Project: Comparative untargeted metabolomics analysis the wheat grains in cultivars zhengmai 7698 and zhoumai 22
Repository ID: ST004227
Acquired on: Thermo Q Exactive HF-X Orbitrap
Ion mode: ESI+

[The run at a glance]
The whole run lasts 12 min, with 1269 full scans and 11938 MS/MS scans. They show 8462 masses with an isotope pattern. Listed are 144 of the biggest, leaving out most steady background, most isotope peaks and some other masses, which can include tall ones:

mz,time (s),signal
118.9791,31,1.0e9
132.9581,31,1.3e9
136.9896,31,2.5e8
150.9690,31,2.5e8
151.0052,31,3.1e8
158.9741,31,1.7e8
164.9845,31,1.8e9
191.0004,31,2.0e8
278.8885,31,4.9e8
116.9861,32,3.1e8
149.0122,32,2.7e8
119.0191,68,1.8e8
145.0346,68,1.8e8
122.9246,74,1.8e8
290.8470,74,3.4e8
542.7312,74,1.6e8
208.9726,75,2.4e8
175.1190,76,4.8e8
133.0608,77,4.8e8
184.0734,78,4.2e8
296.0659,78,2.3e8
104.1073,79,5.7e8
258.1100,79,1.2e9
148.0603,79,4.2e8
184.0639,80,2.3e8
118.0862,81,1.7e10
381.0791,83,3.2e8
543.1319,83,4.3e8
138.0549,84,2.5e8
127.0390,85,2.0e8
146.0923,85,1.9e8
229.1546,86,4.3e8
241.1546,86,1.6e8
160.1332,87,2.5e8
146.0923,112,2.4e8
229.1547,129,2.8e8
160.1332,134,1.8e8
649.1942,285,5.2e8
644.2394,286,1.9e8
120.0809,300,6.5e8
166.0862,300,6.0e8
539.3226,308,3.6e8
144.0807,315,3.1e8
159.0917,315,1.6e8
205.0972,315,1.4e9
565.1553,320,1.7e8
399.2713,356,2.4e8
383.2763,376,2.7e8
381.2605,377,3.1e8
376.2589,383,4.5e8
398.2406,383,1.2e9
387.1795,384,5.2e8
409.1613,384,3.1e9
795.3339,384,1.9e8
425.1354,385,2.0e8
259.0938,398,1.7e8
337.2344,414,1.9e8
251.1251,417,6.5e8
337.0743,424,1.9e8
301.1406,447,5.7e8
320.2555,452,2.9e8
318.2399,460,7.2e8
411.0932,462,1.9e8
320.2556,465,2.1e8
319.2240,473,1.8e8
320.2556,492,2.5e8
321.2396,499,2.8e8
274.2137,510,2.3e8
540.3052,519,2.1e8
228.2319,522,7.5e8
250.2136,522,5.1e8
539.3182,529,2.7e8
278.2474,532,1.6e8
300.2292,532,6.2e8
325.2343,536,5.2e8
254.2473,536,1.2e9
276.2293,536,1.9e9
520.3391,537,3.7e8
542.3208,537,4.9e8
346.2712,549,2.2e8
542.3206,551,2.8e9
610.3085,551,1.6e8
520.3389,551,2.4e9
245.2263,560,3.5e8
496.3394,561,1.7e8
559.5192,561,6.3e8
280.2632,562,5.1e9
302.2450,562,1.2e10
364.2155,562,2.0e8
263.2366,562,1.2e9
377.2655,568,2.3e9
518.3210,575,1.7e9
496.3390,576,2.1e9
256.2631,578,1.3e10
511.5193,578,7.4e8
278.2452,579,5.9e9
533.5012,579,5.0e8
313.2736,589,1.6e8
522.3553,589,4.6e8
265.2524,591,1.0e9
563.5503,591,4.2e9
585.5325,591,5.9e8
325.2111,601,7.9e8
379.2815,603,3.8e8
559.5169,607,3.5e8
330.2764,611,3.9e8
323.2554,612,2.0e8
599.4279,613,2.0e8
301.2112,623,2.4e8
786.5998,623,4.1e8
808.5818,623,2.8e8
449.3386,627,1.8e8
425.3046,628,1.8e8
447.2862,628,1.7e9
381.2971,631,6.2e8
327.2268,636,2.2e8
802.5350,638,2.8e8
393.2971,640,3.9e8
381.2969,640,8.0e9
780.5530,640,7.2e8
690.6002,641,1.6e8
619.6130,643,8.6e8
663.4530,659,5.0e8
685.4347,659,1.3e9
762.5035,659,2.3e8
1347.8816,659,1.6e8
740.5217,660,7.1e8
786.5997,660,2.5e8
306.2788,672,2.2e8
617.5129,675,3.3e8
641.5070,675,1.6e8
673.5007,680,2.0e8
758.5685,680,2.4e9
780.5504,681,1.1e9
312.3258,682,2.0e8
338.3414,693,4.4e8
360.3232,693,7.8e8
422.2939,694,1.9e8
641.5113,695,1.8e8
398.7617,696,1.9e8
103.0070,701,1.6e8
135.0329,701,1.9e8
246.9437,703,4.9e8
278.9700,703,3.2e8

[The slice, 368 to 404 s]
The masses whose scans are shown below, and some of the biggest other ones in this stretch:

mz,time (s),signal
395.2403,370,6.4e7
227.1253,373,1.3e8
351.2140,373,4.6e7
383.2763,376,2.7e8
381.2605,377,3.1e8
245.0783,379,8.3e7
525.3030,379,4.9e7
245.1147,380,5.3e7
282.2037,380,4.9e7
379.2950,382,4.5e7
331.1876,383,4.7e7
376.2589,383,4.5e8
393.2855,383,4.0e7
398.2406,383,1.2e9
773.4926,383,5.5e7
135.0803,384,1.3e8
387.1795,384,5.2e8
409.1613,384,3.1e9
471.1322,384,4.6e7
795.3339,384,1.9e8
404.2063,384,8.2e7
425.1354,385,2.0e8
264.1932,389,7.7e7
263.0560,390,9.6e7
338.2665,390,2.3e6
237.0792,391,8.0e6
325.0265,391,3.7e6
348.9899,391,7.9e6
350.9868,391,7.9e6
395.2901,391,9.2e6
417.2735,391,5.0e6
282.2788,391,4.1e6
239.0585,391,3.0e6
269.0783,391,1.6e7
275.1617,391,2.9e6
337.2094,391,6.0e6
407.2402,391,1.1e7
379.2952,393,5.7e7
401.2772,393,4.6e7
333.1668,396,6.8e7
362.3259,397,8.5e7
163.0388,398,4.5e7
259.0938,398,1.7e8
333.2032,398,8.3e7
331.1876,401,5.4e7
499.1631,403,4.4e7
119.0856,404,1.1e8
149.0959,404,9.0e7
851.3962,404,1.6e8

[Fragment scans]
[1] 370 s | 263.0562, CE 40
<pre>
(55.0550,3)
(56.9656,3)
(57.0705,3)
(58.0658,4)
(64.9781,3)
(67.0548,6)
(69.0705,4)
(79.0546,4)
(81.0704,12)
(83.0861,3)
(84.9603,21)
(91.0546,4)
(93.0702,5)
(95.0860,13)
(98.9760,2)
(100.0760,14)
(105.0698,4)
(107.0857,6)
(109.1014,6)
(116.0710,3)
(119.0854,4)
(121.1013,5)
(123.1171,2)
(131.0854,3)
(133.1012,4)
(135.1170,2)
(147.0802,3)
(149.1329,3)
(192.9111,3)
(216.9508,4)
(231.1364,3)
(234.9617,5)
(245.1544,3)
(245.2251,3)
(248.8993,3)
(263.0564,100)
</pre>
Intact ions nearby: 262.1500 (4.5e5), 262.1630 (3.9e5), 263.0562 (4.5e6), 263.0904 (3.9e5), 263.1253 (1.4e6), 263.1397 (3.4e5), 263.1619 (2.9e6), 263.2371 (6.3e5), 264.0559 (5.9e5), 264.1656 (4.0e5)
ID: Small ions: 119.0854 C9H11+, 107.0857 C8H11+, 100.0760 C5H10NO+, 93.0702 C7H9+, 67.0548 C5H7+. No formula scored well. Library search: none. The spectrum may be mixed.

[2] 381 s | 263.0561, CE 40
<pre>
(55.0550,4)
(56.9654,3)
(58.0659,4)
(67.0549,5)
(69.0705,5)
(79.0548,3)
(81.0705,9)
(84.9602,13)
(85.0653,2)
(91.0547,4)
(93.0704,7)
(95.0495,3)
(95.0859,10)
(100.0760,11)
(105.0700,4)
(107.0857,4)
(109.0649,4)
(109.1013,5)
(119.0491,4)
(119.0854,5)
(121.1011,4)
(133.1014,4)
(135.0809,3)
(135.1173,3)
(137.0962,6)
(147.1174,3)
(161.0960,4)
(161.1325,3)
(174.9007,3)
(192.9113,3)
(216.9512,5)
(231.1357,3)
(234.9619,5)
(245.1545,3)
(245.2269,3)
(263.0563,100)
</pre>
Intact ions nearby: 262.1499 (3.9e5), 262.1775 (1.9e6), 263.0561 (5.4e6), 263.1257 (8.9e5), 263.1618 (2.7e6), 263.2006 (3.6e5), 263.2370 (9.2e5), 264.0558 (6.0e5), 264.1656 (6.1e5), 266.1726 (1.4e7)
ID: Small ions: 119.0854 C9H11+, 100.0760 C5H10NO+, 93.0704 C7H9+, 91.0547 C7H7+, 67.0549 C5H7+. No formula scored well. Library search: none. The spectrum may be mixed.

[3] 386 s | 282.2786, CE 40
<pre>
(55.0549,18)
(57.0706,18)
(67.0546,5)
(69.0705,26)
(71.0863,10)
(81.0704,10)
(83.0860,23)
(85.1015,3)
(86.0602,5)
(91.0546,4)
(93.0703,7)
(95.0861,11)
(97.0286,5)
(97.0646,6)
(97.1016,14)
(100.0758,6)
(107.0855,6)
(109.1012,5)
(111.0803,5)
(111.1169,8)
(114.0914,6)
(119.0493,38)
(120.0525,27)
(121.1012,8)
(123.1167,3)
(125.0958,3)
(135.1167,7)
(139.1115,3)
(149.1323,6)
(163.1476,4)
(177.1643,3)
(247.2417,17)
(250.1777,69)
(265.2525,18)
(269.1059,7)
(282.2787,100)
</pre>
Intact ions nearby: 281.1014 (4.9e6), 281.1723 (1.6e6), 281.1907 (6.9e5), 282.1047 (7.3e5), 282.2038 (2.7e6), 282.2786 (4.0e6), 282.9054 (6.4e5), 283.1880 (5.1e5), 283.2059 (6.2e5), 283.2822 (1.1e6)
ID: Ion formula C18H36NO+; adduct and structure open. Class: Fatty Acyls. The spectrum may be mixed.

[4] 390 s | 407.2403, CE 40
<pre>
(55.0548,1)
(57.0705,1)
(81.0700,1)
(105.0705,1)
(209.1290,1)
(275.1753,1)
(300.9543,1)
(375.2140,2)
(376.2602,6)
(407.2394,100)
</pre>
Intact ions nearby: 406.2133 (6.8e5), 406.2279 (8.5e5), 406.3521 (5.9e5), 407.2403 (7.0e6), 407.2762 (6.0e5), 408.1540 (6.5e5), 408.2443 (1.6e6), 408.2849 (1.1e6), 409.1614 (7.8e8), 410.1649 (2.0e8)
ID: Precursor loses CH4O to 375.2140. Best ion formula, uncertain: C21H36NaO6+.

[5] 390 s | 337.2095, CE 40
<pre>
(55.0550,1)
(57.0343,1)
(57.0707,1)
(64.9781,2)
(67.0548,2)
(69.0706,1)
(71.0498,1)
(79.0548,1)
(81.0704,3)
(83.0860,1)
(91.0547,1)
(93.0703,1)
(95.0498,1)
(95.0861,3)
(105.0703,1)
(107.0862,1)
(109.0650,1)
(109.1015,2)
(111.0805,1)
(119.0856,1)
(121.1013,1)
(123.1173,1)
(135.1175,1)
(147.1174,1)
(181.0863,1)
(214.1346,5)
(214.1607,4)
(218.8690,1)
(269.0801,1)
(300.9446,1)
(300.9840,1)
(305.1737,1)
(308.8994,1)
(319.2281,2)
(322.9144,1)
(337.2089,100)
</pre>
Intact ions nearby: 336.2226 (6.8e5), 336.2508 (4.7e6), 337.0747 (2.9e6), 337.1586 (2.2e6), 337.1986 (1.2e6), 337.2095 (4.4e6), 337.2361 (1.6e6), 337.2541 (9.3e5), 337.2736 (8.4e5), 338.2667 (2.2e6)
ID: Small ions: 123.1173 C9H15+, 109.1015 C8H13+, 95.0861 C7H11+, 81.0704 C6H9+, 67.0548 C5H7+. No formula scored well. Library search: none. The spectrum may be mixed.

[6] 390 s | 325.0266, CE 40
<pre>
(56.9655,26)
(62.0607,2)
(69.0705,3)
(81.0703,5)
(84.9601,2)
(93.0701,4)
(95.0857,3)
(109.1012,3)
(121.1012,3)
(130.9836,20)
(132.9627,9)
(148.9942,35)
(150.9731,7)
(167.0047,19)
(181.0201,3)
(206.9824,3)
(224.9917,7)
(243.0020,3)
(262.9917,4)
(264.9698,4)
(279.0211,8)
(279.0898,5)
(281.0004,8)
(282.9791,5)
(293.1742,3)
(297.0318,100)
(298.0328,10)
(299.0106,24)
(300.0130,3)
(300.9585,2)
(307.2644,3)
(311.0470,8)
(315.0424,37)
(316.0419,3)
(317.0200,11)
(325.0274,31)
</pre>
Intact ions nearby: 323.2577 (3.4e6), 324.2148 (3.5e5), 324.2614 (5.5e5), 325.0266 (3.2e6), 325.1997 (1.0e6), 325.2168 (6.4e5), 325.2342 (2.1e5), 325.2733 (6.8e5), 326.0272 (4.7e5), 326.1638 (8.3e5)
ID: Probably not a sample metabolite as such: calcium adduct ion, CaC9H17O8S+.

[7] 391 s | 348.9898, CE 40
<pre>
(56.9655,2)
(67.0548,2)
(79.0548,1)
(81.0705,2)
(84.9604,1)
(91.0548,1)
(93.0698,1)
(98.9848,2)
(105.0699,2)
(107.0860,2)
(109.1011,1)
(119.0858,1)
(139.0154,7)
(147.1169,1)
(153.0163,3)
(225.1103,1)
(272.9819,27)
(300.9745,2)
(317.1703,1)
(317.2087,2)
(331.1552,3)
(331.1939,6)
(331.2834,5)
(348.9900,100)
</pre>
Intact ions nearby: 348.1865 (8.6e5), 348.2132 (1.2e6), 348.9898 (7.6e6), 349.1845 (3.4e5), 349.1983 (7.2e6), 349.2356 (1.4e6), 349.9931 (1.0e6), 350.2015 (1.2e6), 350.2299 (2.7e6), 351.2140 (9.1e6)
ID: Tentatively Tris(1-chloro-2-propyl)phosphate, CC(CCl)OP(=O)(OC(C)CCl)OC(C)CCl or a related isomer (C9H18Cl3O4P, [M+Na]+). A better scan would help confirm this. The spectrum may be mixed.
Candidates for C9H18Cl3O4P [M+Na]+, with the chance of each: Tris(1-chloro-2-propyl)phosphate, CC(CCl)OP(=O)(OC(C)CCl)OC(C)CCl: 37%; Tris(2-chloropropyl) phosphate, CC(Cl)COP(=O)(OCC(C)Cl)OCC(C)Cl: 4%; 1-chloropropan-2-yl bis(3-chloropropyl) phosphate, CC(CCl)OP(=O)(OCCCCl)OCCCCl: 4%; other: 55%

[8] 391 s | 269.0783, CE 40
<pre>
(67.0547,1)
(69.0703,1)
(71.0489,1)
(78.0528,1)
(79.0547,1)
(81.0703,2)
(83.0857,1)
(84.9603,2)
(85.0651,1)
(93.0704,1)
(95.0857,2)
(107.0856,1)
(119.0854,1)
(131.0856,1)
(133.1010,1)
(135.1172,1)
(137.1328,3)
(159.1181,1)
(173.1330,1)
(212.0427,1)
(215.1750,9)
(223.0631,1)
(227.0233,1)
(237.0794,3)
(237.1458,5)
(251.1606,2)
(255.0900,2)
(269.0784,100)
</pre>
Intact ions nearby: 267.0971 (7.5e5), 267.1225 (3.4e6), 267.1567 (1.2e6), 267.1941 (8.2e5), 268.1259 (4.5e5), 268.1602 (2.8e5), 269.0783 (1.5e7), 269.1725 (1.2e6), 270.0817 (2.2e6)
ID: Small ions: 107.0856 C8H11+, 95.0857 C7H11+, 93.0704 C7H9+, 81.0703 C6H9+, 69.0703 C5H9+. No formula scored well. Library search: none.

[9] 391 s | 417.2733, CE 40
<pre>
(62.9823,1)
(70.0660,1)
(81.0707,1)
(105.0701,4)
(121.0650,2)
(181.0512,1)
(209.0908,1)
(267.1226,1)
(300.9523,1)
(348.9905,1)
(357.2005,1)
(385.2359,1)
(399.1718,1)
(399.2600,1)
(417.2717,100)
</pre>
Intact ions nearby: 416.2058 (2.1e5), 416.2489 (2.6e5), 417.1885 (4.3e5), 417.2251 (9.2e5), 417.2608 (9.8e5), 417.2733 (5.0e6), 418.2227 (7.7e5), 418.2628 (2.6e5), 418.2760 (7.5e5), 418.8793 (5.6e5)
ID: C22H38N2NaO4+; most likely C22H38N2O4 as [M+Na]+. No structure assigned. This ion alone may not settle the call.

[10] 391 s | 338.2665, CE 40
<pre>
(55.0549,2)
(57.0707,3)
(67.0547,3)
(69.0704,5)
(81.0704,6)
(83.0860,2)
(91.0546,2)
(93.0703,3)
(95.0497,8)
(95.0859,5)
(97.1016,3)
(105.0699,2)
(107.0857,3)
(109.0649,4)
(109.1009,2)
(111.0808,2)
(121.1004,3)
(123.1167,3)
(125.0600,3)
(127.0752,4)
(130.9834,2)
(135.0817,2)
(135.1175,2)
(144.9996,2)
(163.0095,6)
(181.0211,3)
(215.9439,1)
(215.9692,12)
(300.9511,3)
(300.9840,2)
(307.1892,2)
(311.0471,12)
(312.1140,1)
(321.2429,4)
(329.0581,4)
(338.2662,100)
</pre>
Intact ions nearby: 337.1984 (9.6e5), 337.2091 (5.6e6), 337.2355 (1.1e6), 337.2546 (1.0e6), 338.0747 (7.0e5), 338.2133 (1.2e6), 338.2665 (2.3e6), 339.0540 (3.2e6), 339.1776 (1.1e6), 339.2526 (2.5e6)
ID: Ion formula C18H37NNaO3+; adduct and structure open. This ion alone may not settle the call. The spectrum may be mixed.

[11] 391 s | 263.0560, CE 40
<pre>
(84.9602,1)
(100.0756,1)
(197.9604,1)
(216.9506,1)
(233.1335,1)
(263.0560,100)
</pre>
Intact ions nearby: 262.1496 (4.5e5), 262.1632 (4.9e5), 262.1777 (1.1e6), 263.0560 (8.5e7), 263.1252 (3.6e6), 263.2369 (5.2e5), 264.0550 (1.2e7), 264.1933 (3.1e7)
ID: Reads as inorganic or metal-containing ion.

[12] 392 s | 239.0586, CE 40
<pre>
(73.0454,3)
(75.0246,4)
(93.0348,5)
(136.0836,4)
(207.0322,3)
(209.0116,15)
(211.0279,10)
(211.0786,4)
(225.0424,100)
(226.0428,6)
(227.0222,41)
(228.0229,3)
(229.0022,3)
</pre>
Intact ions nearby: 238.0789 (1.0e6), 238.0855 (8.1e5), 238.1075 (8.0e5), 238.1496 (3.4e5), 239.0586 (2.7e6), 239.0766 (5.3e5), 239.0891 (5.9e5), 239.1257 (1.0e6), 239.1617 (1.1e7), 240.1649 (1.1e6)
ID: Reads as siloxane background ion. The spectrum may be mixed.

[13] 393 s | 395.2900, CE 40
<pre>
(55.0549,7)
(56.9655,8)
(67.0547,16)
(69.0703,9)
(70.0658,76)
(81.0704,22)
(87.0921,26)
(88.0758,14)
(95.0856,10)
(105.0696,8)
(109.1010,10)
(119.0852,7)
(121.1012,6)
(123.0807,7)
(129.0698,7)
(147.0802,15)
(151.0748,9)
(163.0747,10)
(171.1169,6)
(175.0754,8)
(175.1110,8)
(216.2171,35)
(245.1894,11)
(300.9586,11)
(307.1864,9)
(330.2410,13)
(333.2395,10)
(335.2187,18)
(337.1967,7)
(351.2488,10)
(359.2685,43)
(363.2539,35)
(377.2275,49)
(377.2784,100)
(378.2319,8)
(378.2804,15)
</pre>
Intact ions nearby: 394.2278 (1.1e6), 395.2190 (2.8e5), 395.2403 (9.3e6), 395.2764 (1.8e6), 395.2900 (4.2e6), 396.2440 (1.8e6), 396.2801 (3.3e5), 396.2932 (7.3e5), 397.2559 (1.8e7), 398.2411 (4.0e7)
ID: Comes out with scan 9, and together they fit one molecule, C22H38N2O4, as [M+Na]+ there and [M+H]+ here. That would make the ion C22H39N2O4+.

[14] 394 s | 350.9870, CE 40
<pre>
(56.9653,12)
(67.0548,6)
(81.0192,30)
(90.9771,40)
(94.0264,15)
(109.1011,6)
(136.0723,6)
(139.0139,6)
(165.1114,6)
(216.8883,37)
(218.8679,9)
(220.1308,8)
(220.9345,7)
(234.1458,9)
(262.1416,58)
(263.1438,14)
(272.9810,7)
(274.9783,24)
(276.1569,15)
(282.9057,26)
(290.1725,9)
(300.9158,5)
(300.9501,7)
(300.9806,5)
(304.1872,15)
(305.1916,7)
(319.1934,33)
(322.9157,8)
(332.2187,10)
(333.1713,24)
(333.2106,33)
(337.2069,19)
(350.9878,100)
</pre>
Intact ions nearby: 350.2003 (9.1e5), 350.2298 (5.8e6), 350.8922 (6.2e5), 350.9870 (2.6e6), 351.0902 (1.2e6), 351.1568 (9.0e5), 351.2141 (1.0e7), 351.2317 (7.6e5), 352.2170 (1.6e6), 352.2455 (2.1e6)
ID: Best ion formula, uncertain: C9H18Cl3NaO4P+. The selected precursor is its M+2 isotope peak. The spectrum may be mixed.

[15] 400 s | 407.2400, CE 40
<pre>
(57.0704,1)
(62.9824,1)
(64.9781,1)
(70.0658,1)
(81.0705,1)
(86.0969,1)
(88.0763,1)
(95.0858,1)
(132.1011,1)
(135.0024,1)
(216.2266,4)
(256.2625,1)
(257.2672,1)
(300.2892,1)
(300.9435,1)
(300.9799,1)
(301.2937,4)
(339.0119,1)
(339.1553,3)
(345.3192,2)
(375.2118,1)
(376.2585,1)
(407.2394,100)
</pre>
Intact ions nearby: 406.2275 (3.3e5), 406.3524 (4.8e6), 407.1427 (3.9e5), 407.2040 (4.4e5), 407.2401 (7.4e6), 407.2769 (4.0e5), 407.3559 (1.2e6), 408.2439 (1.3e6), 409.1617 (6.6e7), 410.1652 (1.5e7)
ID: Small ions: 95.0858 C7H11+, 86.0969 C5H12N+, 81.0705 C6H9+, 70.0658 C4H8N+, 57.0704 C4H9+. No formula scored well. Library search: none.

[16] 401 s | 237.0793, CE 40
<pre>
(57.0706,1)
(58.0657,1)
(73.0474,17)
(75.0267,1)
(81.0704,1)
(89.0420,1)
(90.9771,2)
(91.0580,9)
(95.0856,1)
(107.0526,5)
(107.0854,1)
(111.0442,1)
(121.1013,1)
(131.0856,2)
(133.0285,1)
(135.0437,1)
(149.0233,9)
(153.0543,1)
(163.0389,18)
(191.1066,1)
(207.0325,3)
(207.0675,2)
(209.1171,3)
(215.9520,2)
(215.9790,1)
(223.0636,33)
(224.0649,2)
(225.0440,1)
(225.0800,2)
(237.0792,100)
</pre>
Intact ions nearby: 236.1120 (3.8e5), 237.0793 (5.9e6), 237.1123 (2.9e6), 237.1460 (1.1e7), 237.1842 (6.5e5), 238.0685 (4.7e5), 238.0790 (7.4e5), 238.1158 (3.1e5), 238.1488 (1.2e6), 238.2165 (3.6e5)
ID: Reads as siloxane background ion. A better scan would help confirm this. The spectrum may be mixed.

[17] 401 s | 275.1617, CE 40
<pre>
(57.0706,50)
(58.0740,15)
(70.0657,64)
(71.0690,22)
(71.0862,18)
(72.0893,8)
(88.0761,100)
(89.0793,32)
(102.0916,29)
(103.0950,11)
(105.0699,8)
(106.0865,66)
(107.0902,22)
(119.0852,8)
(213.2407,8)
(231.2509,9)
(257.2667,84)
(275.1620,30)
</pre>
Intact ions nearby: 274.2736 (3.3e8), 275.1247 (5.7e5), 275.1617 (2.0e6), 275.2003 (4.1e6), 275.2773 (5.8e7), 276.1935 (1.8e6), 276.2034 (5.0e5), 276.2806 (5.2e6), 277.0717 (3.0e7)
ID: Small ions: 106.0865 C4H12NO2+, 102.0916 C5H12NO+, 88.0761 C4H10NO+, 70.0657 C4H8N+, 57.0706 C4H9+. No formula scored well. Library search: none. The spectrum may be mixed.

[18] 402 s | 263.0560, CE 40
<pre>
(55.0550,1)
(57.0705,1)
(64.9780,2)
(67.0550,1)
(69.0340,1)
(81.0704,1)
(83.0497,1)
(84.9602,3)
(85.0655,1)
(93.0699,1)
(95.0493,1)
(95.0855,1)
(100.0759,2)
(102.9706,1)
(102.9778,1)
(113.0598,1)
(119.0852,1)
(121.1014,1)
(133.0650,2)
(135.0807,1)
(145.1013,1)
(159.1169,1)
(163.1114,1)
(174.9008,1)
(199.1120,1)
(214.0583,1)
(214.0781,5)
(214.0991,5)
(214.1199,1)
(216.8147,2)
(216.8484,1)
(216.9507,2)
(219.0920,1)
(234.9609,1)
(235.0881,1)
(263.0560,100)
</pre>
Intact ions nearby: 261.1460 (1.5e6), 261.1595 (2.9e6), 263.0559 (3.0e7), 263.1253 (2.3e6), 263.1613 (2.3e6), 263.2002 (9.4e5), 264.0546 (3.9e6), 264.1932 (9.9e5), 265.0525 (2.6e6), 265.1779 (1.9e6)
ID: Small ions: 119.0852 C9H11+, 93.0699 C7H9+, 83.0497 C5H7O+, 67.0550 C5H7+, 57.0705 C4H9+. No formula scored well. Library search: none.

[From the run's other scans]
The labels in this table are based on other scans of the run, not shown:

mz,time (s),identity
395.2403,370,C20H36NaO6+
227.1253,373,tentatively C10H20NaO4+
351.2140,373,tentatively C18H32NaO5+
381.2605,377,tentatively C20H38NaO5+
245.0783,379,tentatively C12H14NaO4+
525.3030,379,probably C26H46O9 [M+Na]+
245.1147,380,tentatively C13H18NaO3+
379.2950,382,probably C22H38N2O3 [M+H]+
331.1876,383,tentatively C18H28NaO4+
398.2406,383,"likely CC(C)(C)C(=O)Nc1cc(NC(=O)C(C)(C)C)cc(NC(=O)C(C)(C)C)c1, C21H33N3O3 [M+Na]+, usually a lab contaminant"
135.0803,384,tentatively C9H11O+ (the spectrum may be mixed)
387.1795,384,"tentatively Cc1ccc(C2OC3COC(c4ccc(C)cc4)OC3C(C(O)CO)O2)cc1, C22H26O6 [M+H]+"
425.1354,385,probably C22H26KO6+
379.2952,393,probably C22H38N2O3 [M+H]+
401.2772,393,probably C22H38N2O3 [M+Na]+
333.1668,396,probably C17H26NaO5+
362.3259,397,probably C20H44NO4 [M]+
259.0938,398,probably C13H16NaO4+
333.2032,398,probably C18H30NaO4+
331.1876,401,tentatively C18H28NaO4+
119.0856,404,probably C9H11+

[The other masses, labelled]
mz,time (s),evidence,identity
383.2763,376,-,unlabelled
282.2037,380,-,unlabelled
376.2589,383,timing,"probably [M+H]+ of the molecule that gives 398.2406 (C21H33N3O3), usually a lab contaminant"
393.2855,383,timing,"probably [M+NH4]+ of the molecule that gives 398.2406 (C21H33N3O3), usually a lab contaminant"
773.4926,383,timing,"probably [2M+Na]+ of the molecule that gives 398.2406 (C21H33N3O3), usually a lab contaminant"
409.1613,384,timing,probably [M+Na]+ of the molecule that gives 387.1795 (C22H26O6)
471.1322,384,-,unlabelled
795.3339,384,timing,probably [2M+Na]+ of the molecule that gives 387.1795 (C22H26O6)
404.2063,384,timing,probably [M+NH4]+ of the molecule that gives 387.1795 (C22H26O6)
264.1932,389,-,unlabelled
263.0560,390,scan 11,probably an inorganic or metal-containing ion
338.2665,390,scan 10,probably C18H37NNaO3+ (the spectrum may be mixed)
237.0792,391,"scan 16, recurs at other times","probably a siloxane background ion (perhaps background, or a peak's tail)"
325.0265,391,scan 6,probably a calcium adduct ion
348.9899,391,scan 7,"tentatively Tris(1-chloro-2-propyl)phosphate or an isomer, C9H18Cl3O4P [M+Na]+ (the spectrum may be mixed), usually a lab contaminant"
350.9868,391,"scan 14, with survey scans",probably an isotope peak of 348.9899
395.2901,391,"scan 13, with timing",probably [M+H]+ of the molecule that gives 417.2735 (C22H38N2O4)
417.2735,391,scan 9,probably C22H38N2O4 [M+Na]+
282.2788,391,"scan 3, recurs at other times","C18H36NO+ (the spectrum may be mixed) (perhaps background, or a peak's tail)"
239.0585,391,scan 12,probably a siloxane background ion
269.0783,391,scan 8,unlabelled
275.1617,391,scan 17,unlabelled
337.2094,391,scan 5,unlabelled
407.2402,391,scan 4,tentatively C21H36NaO6+
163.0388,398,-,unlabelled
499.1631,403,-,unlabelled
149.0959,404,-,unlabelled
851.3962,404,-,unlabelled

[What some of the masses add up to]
- At 383 s, 4 masses probably come from one molecule, likely CC(C)(C)C(=O)Nc1cc(NC(=O)C(C)(C)C)cc(NC(=O)C(C)(C)C)c1 (C21H33N3O3), usually a lab contaminant: 398.2406 [M+Na]+, 376.2589 [M+H]+, 393.2855 [M+NH4]+ and 773.4926 [2M+Na]+.
- At 384 s, 4 masses probably come from one molecule, tentatively Cc1ccc(C2OC3COC(c4ccc(C)cc4)OC3C(C(O)CO)O2)cc1 (C22H26O6): 387.1795 [M+H]+, 409.1613 [M+Na]+, 404.2063 [M+NH4]+ and 795.3339 [2M+Na]+.
- At 391 s, 2 masses probably come from one molecule, C22H38N2O4: 417.2735 [M+Na]+ and 395.2901 [M+H]+.